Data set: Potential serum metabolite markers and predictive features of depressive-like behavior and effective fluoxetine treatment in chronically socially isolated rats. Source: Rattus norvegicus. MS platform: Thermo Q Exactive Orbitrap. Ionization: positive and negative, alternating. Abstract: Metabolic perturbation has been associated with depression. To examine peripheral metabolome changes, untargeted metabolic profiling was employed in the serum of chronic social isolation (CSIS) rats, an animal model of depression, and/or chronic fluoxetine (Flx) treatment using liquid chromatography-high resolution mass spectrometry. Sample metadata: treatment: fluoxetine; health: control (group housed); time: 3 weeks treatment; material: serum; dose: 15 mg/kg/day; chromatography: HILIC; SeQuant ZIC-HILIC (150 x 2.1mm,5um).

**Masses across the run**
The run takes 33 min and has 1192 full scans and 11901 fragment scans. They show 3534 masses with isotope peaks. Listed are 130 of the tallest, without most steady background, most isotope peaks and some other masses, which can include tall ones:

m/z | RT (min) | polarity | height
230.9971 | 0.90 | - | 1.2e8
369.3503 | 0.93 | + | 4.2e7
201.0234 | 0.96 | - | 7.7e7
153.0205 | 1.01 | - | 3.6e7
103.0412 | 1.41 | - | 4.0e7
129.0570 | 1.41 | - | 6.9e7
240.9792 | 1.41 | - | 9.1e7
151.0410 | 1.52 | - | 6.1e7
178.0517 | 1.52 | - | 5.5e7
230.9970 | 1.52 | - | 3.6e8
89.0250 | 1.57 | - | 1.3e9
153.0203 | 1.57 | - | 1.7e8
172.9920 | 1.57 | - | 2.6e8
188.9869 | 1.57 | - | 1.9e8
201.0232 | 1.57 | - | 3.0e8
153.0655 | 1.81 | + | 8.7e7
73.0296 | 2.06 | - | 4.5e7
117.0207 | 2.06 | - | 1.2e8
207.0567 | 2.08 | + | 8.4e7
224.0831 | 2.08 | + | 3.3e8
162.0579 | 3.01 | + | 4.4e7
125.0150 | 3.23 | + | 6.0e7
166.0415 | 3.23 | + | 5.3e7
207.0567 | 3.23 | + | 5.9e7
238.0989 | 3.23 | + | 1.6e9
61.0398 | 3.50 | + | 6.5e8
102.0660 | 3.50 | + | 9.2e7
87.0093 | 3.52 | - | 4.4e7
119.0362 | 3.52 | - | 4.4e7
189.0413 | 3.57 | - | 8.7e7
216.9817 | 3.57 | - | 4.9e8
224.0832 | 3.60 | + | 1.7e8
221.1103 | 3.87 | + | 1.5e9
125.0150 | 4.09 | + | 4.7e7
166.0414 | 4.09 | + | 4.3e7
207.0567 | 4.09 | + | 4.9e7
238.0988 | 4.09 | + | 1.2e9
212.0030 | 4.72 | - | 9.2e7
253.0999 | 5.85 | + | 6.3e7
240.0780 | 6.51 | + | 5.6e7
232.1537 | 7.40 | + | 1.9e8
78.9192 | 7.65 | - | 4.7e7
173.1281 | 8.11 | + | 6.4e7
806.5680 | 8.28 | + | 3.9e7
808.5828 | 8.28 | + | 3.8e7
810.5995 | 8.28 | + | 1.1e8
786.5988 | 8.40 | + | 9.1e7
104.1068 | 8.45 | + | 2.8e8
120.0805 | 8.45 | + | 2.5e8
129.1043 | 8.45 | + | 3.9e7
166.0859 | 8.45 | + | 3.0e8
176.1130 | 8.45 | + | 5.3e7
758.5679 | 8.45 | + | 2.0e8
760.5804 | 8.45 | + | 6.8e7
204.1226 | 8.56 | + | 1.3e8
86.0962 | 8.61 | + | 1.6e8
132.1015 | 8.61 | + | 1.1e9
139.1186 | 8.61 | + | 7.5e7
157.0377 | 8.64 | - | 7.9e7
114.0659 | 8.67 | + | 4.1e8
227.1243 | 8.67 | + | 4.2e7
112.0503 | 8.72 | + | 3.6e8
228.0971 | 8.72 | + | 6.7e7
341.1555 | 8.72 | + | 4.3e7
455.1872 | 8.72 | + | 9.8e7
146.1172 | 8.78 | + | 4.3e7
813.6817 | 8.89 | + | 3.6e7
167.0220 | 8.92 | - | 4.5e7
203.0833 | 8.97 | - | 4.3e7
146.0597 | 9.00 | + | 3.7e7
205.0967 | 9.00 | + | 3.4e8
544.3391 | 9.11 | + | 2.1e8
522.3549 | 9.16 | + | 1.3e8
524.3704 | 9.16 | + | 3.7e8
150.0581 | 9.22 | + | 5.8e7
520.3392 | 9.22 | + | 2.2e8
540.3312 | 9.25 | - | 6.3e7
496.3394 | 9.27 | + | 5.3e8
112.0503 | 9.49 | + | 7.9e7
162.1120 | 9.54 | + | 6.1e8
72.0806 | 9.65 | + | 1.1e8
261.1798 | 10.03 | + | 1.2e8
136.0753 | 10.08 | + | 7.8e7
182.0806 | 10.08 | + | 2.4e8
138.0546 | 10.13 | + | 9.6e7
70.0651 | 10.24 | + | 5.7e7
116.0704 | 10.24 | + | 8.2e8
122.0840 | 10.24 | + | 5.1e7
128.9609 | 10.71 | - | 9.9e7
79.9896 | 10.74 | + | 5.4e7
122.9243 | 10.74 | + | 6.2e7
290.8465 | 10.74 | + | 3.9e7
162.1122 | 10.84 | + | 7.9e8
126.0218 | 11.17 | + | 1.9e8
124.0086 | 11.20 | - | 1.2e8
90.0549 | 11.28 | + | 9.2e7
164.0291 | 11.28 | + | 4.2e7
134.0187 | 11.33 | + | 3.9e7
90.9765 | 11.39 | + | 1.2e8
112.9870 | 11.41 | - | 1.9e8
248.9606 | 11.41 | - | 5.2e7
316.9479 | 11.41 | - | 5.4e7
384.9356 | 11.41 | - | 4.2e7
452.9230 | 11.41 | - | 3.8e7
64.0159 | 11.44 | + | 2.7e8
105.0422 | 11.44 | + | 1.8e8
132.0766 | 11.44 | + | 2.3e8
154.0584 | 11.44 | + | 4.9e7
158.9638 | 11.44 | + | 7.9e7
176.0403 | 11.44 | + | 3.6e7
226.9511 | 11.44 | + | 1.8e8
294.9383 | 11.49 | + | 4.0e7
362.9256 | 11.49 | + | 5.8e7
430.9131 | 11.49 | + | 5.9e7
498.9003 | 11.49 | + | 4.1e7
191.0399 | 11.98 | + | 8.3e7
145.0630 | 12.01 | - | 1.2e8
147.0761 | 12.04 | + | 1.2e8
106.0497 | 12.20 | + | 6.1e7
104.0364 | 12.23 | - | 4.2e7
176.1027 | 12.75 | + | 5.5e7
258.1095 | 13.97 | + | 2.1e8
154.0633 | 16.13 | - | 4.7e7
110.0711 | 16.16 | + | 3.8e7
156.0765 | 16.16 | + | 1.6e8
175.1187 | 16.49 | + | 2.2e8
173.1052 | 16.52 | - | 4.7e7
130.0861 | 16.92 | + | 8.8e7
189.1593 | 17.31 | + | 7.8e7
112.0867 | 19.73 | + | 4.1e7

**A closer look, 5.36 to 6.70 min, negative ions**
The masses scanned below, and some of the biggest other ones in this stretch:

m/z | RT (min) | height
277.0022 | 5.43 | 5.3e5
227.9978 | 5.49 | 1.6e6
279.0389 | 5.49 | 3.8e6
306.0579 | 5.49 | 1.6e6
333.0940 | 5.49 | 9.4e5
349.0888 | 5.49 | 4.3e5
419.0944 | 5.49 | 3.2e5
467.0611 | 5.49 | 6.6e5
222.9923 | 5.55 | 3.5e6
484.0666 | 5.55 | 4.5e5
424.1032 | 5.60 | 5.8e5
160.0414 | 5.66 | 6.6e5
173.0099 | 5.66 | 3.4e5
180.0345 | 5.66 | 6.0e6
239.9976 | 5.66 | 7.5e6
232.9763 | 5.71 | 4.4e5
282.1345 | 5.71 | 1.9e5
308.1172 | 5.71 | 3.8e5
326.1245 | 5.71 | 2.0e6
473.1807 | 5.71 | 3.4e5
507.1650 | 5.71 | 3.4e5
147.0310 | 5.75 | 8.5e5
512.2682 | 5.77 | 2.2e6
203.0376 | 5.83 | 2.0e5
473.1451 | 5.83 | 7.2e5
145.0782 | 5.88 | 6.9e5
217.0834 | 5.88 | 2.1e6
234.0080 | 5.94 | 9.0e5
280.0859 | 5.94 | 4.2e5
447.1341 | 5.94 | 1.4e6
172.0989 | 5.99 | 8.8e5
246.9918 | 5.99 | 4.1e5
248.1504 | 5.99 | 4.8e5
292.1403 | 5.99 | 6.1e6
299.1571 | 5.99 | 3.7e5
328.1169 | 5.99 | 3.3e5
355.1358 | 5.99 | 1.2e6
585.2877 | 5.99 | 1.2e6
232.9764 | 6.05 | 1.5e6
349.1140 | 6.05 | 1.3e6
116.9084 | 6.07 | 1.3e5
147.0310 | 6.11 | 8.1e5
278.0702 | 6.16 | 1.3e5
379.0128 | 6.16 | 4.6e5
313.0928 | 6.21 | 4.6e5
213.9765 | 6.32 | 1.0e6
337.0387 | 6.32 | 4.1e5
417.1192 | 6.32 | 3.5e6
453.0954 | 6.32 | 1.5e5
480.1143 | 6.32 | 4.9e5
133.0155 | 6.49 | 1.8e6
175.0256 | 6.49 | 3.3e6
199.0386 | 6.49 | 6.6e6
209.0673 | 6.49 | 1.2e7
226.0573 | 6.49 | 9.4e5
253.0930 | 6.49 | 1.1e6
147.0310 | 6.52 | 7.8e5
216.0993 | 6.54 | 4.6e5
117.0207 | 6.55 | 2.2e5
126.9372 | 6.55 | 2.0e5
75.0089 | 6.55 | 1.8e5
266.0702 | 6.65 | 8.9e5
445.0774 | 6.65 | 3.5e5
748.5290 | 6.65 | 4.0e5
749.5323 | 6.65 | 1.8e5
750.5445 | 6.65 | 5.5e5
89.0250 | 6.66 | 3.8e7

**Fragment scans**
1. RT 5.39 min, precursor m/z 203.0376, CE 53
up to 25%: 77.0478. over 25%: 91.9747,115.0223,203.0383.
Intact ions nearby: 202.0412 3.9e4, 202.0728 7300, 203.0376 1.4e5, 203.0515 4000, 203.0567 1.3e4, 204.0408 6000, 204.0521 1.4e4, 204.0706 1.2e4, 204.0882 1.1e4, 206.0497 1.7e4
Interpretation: Ion formula probably C8H11O4S-. Estimated probability 0.51.
Peaks:
  115.0223 C5H7OS- (loss of C3H4O3)
  203.0383 C8H11O4S- (precursor)

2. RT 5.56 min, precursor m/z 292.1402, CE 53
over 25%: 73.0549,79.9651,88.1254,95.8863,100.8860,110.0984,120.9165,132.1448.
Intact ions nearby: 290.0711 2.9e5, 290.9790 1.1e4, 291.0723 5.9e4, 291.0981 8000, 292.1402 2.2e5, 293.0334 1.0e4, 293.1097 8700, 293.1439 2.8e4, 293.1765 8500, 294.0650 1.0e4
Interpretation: Ion formula probably C12H22NO7-. This scan alone may not settle the call. Some main peaks are unassigned, so the spectrum may be mixed.

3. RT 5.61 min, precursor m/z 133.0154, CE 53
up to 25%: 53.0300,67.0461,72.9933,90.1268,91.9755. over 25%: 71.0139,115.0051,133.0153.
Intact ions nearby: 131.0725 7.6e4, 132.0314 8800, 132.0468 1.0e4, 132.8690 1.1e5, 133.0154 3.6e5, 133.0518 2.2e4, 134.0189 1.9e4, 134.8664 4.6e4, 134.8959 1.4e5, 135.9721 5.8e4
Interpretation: Neutral losses: H2O to 115.0051. Formula: undetermined. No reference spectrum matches.

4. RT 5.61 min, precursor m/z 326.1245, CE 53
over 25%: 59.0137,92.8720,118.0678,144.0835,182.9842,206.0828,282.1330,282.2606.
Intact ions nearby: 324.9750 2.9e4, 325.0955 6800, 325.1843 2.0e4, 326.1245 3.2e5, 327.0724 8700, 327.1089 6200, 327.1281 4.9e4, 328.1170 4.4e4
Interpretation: Ion formula probably C15H20NO7-. This scan alone may not settle the call.

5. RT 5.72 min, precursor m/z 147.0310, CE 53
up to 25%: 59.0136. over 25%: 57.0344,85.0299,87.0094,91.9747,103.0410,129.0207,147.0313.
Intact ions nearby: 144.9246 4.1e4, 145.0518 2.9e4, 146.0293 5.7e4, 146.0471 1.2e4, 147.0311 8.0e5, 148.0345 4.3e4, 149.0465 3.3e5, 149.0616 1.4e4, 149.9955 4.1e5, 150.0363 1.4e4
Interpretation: The ion is C5H7O5-. Estimated probability 0.92.
Peaks:
  57.0344 C3H5O- (loss of C2H2O4)
  59.0136 C2H3O2- (loss of C3H4O3)
  85.0299 C4H5O2- (loss of CH2O3)
  87.0094 C3H3O3- (loss of C2H4O2)
  103.0410 C4H7O3- (loss of CO2)
  147.0313 C5H7O5- (precursor)

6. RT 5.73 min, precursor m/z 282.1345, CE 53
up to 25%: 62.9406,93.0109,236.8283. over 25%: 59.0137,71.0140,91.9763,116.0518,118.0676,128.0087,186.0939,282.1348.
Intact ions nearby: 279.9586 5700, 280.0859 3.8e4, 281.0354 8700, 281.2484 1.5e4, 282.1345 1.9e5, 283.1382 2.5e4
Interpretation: Ion formula probably C14H20NO5-. This scan alone may not settle the call. Estimated probability 0.76.
Peaks:
  59.0137 C2H3O2-
  71.0140 C3H3O2-
  116.0518 C8H6N-
  186.0939 C12H12NO-
  282.1348 C14H20NO5- (precursor)

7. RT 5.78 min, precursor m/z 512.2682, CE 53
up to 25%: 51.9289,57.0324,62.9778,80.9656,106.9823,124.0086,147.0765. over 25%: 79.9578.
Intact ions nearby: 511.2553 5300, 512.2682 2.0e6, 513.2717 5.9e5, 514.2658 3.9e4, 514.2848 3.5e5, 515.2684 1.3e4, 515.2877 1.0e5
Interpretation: Likely formula C26H43NO7S ([M-H]-, ion C26H42NO7S-). Estimated probability 0.99. Likely class: Steroids and steroid derivatives.
Peaks:
  80.9656 HO3S-
  124.0086 C2H6NO3S-
Possible structures for C26H43NO7S [M-H]- (probability):
  CC(C=CC(=O)NCCS(=O)(=O)O)C1CCC2C3C(O)C(O)C4CC(O)CCC4(C)C3CCC12C 0.09
  CC(CCC(=O)NCCS(=O)(=O)O)C1CCC2C3C(O)C=C4CC(O)CCC4(C)C3CC(O)C12C (in silico) 0.04
  something else 0.87

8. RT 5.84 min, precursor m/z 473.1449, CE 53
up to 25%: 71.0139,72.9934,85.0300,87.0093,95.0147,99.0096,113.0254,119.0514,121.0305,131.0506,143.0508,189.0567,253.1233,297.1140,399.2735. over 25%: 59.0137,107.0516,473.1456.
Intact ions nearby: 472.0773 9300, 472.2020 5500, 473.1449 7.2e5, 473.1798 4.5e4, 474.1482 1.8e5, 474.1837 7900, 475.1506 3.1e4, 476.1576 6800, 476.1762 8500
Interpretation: Likely formula C24H26O10 ([M-H]-, ion C24H25O10-). Estimated probability 0.79.
Peaks:
  59.0137 C2H3O2-
  71.0139 C3H3O2-
  72.9934 C2HO3-
  85.0300 C4H5O2-
  87.0093 C3H3O3-
  95.0147 C5H3O2-
  99.0096 C4H3O3-
  113.0254 C5H5O3-
  119.0514 C8H7O-
  121.0305 C7H5O2-
  131.0506 C9H7O-
  143.0508 C10H7O-
  189.0567 C11H9O3-
  253.1233 C17H17O2-
  297.1140 C18H17O4-
  473.1456 C24H25O10- (precursor)
Possible structures for C24H26O10 [M-H]- (probability):
  Enterolactone 3''-glucuronide, O=C1OCC(Cc2cccc(OC3OC(C(=O)O)C(O)C(O)C3O)c2)C1Cc1cccc(O)c1 0.46
  Enterolactone 3'-glucuronide, O=C1OCC(Cc2cccc(O)c2)C1Cc1cccc(OC2OC(C(=O)O)C(O)C(O)C2O)c1 0.21
  something else 0.33

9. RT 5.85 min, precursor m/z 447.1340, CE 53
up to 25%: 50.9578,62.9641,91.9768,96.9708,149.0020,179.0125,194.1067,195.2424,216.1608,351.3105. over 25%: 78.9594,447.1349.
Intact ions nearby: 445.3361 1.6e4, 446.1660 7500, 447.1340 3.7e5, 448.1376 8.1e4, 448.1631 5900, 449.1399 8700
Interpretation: Ion formula probably C19H29O8P2-. Estimated probability 0.57.
Peaks:
  78.9594 O3P-
  149.0020 C4H6O4P-
  447.1349 C19H29O8P2- (precursor)
Possible structures for C19H30O8P2 [M-H]- (probability):
  CC(C)(C)c1ccc(OP2(=O)OCC3(COP(=O)(O)OC3)CO2)c(C(C)(C)C)c1 0.47
  something else 0.53

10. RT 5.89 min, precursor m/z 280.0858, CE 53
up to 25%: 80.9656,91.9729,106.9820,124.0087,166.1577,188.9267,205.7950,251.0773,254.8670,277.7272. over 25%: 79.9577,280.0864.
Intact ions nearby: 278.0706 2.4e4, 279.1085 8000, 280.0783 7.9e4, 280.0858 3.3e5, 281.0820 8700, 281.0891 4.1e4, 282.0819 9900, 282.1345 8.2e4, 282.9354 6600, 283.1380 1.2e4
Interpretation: Likely calcium adduct ion: CaC12H18NO4-. Estimated probability 0.57.

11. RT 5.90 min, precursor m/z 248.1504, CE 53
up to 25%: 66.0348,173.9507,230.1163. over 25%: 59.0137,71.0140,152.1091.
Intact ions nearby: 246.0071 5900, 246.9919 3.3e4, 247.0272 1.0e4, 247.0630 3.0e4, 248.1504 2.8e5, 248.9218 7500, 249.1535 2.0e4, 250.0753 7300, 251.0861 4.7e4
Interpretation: Tentative formulas, best first: C11H22NO5- 0.59. The first would be C11H23NO5 as [M-H]-. Under C11H22NO5-: fragments: 152.1091 C9H14NO-, 71.0140 C3H3O2-, 66.0348 C4H4N-, 59.0137 C2H3O2-. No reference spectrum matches.

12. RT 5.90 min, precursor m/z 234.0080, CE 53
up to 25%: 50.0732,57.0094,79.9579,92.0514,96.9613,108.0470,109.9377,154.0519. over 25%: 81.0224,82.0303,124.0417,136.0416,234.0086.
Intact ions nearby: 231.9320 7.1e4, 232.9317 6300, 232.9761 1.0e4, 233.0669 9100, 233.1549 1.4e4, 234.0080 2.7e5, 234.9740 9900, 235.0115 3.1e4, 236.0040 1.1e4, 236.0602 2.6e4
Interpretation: Ion formula probably C7H8NO6S-. Estimated probability 0.77.
Peaks:
  81.0224 C4H3NO-•
  82.0303 C4H4NO-
  92.0514 C6H6N-
  96.9613 HO4S-
  124.0417 C6H6NO2-
  136.0416 C7H6NO2- (loss of H2O4S)
  154.0519 C7H8NO3- (loss of SO3)
  234.0086 C7H8NO6S- (precursor)

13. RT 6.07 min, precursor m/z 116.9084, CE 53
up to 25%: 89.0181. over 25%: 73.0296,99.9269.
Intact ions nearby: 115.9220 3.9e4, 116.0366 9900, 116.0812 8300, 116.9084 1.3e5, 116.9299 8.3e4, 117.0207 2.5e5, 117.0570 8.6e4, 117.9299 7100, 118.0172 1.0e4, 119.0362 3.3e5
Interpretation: Reads as inorganic or metal-containing ion. This scan alone may not settle the call. Estimated probability 0.78. The spectrum may be mixed.

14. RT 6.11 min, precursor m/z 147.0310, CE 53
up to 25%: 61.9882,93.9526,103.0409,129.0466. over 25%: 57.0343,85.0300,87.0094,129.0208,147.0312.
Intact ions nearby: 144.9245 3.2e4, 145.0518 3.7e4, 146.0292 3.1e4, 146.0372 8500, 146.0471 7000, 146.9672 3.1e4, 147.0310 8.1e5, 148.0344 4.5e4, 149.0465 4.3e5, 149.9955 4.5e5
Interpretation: The ion is C5H7O5-. Estimated probability 0.92.
Peaks:
  57.0343 C3H5O- (loss of C2H2O4)
  85.0300 C4H5O2- (loss of CH2O3)
  87.0094 C3H3O3- (loss of C2H4O2)
  103.0409 C4H7O3- (loss of CO2)
  147.0312 C5H7O5- (precursor)

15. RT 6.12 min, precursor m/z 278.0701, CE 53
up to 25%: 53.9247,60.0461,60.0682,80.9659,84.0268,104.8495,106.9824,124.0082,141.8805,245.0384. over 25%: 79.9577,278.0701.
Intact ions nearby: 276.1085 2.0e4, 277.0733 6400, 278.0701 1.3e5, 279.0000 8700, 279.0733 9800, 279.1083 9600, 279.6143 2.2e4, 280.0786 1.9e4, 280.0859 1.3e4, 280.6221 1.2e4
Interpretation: Tentative formulas, best first: C10H16NO6S- 0.53. The first would be C10H17NO6S as [M-H]-. Under C10H16NO6S-: fragments: 124.0082 C2H6NO3S-, 80.9659 HO3S-, 60.0461 C2H6NO-. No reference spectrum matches.

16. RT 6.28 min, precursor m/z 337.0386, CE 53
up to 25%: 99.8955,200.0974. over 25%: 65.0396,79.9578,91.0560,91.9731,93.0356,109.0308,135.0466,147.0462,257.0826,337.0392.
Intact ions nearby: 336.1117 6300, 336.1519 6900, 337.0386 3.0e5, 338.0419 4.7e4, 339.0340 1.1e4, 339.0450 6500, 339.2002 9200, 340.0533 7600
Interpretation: Likely formula C15H14O7S ([M-H]-, ion C15H13O7S-). Estimated probability 0.89.
Peaks:
  65.0396 C5H5-
  91.0560 C7H7-
  93.0356 C6H5O-
  109.0308 C6H5O2-
  147.0462 C9H7O2-
  257.0826 C15H13O4- (loss of SO3)
  337.0392 C15H13O7S- (precursor)

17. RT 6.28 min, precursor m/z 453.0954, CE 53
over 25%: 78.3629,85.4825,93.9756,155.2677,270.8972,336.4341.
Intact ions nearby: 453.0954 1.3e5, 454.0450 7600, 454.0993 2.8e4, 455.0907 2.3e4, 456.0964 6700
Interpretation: Ion formula probably C21H22ClO9-. Another ion of the same compound would help confirm this. Some main peaks are unassigned, so the spectrum may be mixed.

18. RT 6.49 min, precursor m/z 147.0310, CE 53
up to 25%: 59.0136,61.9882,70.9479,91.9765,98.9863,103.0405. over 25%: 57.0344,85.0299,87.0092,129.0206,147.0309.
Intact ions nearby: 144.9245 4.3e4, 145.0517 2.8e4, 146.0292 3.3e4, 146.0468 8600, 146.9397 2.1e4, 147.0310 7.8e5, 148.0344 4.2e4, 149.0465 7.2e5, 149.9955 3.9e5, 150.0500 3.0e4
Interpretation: The ion is C5H7O5-. Estimated probability 0.92.
Peaks:
  57.0344 C3H5O- (loss of C2H2O4)
  59.0136 C2H3O2- (loss of C3H4O3)
  85.0299 C4H5O2- (loss of CH2O3)
  87.0092 C3H3O3- (loss of C2H4O2)
  103.0405 C4H7O3- (loss of CO2)
  129.0206 C5H5O4- (loss of H2O)
  147.0309 C5H7O5- (precursor)

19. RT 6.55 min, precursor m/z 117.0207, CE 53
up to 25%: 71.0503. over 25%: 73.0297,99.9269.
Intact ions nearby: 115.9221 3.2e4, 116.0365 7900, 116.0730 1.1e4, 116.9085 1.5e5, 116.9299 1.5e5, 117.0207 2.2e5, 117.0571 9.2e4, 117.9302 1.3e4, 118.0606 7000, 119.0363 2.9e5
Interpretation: Reads as inorganic or metal-containing ion. This scan alone may not settle the call. Estimated probability 0.78. The spectrum may be mixed.

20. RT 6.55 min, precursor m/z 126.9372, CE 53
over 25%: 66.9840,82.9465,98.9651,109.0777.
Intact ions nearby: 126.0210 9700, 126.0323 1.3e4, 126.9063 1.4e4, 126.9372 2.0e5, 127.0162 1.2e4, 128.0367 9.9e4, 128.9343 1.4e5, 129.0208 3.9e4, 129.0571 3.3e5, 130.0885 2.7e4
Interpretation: Reads as inorganic or metal-containing ion. Estimated probability 0.65.

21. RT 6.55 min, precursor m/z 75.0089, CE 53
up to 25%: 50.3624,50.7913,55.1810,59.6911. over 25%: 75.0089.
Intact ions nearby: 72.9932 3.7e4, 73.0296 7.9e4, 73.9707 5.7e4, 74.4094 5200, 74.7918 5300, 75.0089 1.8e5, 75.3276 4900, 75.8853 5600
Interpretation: Ion formula probably C2H3O3-. May be an in-source fragment.

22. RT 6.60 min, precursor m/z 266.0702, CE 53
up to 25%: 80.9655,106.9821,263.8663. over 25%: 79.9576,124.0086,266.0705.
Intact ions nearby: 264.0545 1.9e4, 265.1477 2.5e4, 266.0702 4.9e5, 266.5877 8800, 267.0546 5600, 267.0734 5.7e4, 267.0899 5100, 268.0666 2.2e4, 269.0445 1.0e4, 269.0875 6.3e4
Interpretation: Likely calcium adduct ion: CaC11H16NO4-. Estimated probability 0.51.

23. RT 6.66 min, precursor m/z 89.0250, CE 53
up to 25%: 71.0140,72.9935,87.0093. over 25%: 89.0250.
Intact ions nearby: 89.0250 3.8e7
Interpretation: Likely formula C3H6O3 ([M-H]-, ion C3H5O3-). Estimated probability 0.84.
Peaks:
  71.0140 C3H3O2- (loss of H2O)
  72.9935 C2HO3- (loss of CH4)
  89.0250 C3H5O3- (precursor)
Possible structures for C3H6O3 [M-H]- (probability):
  Lactic acid, CC(O)C(=O)O 0.12
  1,1-dihydroxypropan-2-one, CC(=O)C(O)O 0.08
  Dihydroxyacetone, O=C(CO)CO 0.06
  prop-2-ene-1,1,2-triol, C=C(O)C(O)O 0.05
  3,3-dihydroxypropanal, O=CCC(O)O 0.04
  something else 0.65

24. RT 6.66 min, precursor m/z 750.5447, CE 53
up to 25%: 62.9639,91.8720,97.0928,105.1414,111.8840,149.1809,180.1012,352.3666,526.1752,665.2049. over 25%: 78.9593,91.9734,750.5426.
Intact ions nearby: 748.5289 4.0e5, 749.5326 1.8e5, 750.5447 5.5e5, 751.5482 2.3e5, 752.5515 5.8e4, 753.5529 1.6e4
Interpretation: Tentative formulas, best first: C43H77NO7P- 0.14. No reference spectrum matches.

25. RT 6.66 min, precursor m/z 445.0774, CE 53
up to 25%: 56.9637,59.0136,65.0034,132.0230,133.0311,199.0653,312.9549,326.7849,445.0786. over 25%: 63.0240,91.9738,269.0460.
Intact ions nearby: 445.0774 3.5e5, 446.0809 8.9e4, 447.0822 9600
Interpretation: Likely formula C21H18O11 ([M-H]-, ion C21H17O11-). Estimated probability 0.91.
Peaks:
  59.0136 C2H3O2-
  63.0240 C5H3-
  65.0034 C4HO-
  269.0460 C15H9O5-
  445.0786 C21H17O11- (precursor)
Possible structures for C21H18O11 [M-H]- (probability):
  O=C(O)C1OC(Oc2cc(O)c3c(=O)c(-c4ccc(O)cc4)coc3c2)C(O)C(O)C1O 0.07
  apigenin-7-O-glucuronide, O=C(O)C1OC(Oc2cc(O)c3c(=O)cc(-c4ccc(O)cc4)oc3c2)C(O)C(O)C1O 0.04
  something else 0.89

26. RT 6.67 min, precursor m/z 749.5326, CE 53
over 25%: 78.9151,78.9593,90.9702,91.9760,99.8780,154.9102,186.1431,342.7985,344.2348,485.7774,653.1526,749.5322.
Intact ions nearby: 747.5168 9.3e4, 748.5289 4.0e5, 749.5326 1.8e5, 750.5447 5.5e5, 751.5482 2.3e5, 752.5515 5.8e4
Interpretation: A weak lead: PA 36:0, C39H77O8P, [M+HCOO]-.

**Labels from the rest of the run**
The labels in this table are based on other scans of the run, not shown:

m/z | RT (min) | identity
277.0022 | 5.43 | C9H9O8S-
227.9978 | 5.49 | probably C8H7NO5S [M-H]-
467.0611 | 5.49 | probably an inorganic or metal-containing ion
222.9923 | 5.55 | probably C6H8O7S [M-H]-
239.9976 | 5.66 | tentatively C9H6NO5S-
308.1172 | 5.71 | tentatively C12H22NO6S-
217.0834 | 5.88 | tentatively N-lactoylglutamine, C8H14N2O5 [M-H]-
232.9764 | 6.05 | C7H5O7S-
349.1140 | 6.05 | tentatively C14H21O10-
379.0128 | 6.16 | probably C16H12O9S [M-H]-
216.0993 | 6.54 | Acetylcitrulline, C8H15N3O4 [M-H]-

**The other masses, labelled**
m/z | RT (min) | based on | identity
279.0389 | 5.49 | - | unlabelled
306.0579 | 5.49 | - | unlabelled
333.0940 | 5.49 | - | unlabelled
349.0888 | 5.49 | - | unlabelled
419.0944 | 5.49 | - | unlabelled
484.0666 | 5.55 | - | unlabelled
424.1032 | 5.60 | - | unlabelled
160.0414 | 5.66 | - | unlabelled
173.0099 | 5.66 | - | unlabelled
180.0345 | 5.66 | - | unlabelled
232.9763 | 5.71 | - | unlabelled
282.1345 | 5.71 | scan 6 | tentatively C14H20NO5-
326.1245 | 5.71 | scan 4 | tentatively C15H20NO7-
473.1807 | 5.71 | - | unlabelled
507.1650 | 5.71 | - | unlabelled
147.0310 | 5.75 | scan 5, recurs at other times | C5H7O5- (perhaps background, or a peak's tail)
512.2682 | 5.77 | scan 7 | probably C26H43NO7S [M-H]-
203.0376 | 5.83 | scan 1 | tentatively C8H11O4S-
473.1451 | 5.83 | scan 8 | probably C24H26O10 [M-H]-
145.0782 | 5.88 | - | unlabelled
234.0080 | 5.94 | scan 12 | tentatively C7H8NO6S-
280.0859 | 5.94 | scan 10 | probably a calcium adduct ion
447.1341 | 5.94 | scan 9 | tentatively C19H29O8P2-
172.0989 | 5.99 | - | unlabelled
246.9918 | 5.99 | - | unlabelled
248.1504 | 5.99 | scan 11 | unlabelled
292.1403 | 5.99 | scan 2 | tentatively C12H22NO7- (the spectrum may be mixed), which with 328.1169, 355.1358 and 585.2877 fits [M-H]- of C12H23NO7
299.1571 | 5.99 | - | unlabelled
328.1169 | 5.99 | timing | probably [M+Cl]- of the molecule that gives 292.1403 (tentatively C12H23NO7)
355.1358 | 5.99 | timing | probably [M+NO3]- of the molecule that gives 292.1403 (tentatively C12H23NO7)
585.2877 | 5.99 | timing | probably [2M-H]- of the molecule that gives 292.1403 (tentatively C12H23NO7)
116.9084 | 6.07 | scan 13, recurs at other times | probably an inorganic or metal-containing ion (perhaps background, or a peak's tail)
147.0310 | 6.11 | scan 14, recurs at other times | C5H7O5- (perhaps background, or a peak's tail)
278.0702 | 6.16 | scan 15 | unlabelled
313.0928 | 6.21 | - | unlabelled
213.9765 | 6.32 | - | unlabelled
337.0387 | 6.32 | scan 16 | probably C15H14O7S [M-H]-
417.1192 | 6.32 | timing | probably [M-H]- of the molecule that gives 453.0954 (tentatively C21H22O9)
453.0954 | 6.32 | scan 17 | tentatively C21H22ClO9- (the spectrum may be mixed), which with 417.1192 and 480.1143 fits [M+Cl]- of C21H22O9
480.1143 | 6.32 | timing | probably [M+NO3]- of the molecule that gives 453.0954 (tentatively C21H22O9)
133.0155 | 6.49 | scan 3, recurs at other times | unlabelled (perhaps background, or a peak's tail)
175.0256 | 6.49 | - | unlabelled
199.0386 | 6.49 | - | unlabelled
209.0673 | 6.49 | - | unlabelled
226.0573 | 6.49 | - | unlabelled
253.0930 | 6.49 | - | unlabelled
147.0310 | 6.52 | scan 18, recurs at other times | C5H7O5- (perhaps background, or a peak's tail)
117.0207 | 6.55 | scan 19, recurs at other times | probably an inorganic or metal-containing ion (perhaps background, or a peak's tail)
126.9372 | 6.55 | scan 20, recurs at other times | probably an inorganic or metal-containing ion (perhaps background, or a peak's tail)
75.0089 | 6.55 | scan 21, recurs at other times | tentatively C2H3O3- (perhaps background, or a peak's tail)
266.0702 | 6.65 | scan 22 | probably a calcium adduct ion
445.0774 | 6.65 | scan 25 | probably C21H18O11 [M-H]-
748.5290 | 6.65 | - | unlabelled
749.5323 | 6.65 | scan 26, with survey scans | probably an isotope peak of 748.5290, and not the ion that its scan alone suggests
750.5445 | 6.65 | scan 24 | unlabelled
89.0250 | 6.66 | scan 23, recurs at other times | probably C3H6O3 [M-H]- (perhaps background, or a peak's tail)

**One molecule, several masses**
- At 5.99 min, 4 masses probably come from one molecule, C12H23NO7: 292.1403 [M-H]-, 328.1169 [M+Cl]-, 355.1358 [M+NO3]- and 585.2877 [2M-H]-.
- At 6.32 min, 3 masses probably come from one molecule, C21H22O9: 453.0954 [M+Cl]-, 417.1192 [M-H]- and 480.1143 [M+NO3]-.